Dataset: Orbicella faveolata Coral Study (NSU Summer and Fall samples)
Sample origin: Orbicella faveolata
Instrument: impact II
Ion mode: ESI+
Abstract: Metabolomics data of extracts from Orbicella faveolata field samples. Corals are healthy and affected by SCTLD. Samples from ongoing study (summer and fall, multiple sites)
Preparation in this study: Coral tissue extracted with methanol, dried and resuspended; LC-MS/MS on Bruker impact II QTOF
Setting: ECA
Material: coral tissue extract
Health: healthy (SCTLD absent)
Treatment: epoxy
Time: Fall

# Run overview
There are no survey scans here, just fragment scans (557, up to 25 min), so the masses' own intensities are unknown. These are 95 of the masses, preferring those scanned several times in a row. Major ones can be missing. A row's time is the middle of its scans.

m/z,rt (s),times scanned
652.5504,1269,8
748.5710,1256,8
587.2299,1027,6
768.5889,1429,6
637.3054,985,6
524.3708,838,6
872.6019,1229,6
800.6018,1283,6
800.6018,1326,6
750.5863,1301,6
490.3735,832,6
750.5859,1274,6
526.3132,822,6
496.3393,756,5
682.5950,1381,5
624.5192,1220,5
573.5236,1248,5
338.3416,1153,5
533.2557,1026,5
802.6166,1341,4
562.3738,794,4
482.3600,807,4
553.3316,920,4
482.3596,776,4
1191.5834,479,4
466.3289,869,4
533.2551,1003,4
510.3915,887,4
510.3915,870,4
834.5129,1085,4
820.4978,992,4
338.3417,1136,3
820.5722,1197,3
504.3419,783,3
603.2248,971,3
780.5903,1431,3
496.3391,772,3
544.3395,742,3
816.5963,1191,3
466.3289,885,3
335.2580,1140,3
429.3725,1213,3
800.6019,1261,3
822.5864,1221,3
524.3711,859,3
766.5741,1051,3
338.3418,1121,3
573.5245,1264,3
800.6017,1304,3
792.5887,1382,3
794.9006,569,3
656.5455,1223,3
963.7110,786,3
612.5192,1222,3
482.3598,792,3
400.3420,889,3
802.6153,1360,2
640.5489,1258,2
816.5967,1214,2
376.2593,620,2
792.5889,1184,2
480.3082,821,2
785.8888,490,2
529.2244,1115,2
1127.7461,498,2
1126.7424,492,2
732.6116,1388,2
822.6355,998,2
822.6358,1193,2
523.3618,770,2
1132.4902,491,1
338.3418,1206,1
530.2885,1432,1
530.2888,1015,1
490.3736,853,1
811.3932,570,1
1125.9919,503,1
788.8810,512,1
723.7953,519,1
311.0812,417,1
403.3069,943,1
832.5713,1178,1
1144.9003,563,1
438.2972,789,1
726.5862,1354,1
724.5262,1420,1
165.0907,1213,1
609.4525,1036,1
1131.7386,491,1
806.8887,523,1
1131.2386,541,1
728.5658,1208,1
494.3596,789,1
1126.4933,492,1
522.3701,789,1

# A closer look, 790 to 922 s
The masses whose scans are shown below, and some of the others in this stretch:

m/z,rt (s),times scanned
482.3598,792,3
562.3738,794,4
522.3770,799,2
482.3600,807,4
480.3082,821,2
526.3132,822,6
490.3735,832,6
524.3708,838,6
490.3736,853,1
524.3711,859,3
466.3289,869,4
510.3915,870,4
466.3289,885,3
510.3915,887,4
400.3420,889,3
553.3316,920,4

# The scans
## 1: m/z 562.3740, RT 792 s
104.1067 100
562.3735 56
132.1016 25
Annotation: [M+H]+ of C32H51NO7; a weak lead is LDGCC 22:6, CCC=CCC=CCC=CCC=CCC=CCC=CCCC(=O)OCC(O)COC(OCC[N+](C)(C)C)C(=O)[O-] or something close to it. (p = 0.66)

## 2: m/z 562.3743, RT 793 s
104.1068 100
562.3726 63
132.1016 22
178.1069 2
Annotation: [M+H]+ of C32H51NO7; a weak lead is LDGCC 22:6, CCC=CCC=CCC=CCC=CCC=CCC=CCCC(=O)OCC(O)COC(OCC[N+](C)(C)C)C(=O)[O-] or something close to it. (p = 0.66) Likely class: Glycerolipids.

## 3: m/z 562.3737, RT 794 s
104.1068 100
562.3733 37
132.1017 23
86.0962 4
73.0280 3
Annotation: [M+H]+ of C32H51NO7; a weak lead is LDGCC 22:6, CCC=CCC=CCC=CCC=CCC=CCC=CCCC(=O)OCC(O)COC(OCC[N+](C)(C)C)C(=O)[O-] or something close to it. (p = 0.67) Likely class: Glycerolipids.

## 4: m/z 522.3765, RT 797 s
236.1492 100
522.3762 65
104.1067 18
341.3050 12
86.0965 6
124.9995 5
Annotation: Best ion formula, uncertain: C30H52NO6+. This scan alone may not settle the call. (p = 0.74)

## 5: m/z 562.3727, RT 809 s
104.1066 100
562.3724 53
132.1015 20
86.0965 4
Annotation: [M+H]+ of C32H51NO7; a weak lead is LDGCC 22:6, CCC=CCC=CCC=CCC=CCC=CCC=CCCC(=O)OCC(O)COC(OCC[N+](C)(C)C)C(=O)[O-] or something close to it. (p = 0.67)

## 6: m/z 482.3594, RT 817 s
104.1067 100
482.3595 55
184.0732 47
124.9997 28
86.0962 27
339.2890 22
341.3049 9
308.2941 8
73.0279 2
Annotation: Likely the lipid LPC O-16:0 (C24H52NO6P, [M+H]+). (p = 0.73)

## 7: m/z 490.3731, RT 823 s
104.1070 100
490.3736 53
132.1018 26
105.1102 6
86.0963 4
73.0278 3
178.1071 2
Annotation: [M+H]+ of C26H51NO7; probably LDGCC 16:0, CCCCCCCCCCCCCCCC(=O)OCC(O)COC(OCC[N+](C)(C)C)C(=O)[O-] or a near isomer. (p = 0.84)

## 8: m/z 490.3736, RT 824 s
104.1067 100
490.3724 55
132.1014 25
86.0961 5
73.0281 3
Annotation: [M+H]+ of C26H51NO7; probably LDGCC 16:0, CCCCCCCCCCCCCCCC(=O)OCC(O)COC(OCC[N+](C)(C)C)C(=O)[O-] or a near isomer. (p = 0.84)

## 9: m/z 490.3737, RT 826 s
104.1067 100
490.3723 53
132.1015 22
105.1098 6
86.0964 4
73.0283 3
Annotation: [M+H]+ of C26H51NO7; probably LDGCC 16:0, CCCCCCCCCCCCCCCC(=O)OCC(O)COC(OCC[N+](C)(C)C)C(=O)[O-] or a near isomer. (p = 0.84)

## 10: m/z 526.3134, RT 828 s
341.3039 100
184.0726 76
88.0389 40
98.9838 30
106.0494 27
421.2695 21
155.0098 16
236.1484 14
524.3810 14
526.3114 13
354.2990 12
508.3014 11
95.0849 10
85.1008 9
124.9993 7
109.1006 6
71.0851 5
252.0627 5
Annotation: Mass differences fit H2O to 508.3014. Tentatively the lipid LPS 18:0 (C24H48NO9P, [M+H]+). (p = 0.60)

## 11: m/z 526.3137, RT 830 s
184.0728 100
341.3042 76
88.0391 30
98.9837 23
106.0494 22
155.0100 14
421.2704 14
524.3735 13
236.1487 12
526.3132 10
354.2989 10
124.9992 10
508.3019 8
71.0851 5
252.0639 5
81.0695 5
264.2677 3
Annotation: Tentatively the lipid LPS 18:0 (C24H48NO9P, [M+H]+). (p = 0.60)

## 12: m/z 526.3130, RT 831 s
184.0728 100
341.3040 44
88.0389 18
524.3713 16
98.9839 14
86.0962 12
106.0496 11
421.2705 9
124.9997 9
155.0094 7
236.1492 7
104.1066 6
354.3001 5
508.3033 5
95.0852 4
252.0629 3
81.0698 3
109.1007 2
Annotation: Tentatively the lipid LPS 18:0 (C24H48NO9P, [M+H]+). (p = 0.60)

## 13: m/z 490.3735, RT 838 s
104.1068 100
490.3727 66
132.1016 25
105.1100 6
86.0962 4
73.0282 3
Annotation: [M+H]+ of C26H51NO7; probably LDGCC 16:0, CCCCCCCCCCCCCCCC(=O)OCC(O)COC(OCC[N+](C)(C)C)C(=O)[O-] or a near isomer. (p = 0.84)

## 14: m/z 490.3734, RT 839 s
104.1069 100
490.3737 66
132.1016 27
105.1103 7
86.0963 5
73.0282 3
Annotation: [M+H]+ of C26H51NO7; probably LDGCC 16:0, CCCCCCCCCCCCCCCC(=O)OCC(O)COC(OCC[N+](C)(C)C)C(=O)[O-] or a near isomer. (p = 0.84)

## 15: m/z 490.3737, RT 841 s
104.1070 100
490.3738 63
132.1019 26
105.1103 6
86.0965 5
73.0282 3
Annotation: [M+H]+ of C26H51NO7; probably LDGCC 16:0, CCCCCCCCCCCCCCCC(=O)OCC(O)COC(OCC[N+](C)(C)C)C(=O)[O-] or a near isomer. (p = 0.84)

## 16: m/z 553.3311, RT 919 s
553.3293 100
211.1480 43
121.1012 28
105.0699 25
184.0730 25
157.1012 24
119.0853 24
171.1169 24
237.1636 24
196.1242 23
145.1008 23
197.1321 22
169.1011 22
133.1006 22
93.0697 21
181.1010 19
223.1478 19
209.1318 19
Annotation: Fragments with one fitting formula: 171.1169 C13H15+, 157.1012 C12H13+, 121.1012 C9H13+, 119.0853 C9H11+, 105.0699 C8H9+. Tentative formulas, best first: C37H45O4+ 0.53. If right, neutral C37H44O4, [M+H]+. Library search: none.

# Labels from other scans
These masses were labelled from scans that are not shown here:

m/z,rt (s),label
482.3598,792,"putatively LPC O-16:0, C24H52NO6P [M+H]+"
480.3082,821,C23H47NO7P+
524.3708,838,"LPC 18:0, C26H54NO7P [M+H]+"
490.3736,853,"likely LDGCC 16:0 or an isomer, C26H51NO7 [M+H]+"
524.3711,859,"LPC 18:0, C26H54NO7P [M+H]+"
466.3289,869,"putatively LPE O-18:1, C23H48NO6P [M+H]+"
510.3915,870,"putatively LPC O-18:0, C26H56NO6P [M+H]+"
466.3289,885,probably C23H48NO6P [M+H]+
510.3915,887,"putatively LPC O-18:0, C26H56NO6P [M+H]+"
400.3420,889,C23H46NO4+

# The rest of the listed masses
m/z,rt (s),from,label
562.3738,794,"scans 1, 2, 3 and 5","tentatively LDGCC 22:6 or an isomer, C32H51NO7 [M+H]+"
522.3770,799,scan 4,tentatively C30H52NO6+
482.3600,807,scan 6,"likely LPC O-16:0, C24H52NO6P [M+H]+"
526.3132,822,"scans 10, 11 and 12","tentatively LPS 18:0, C24H48NO9P [M+H]+"
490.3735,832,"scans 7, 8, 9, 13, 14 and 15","likely LDGCC 16:0 or an isomer, C26H51NO7 [M+H]+"
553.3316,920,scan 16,no label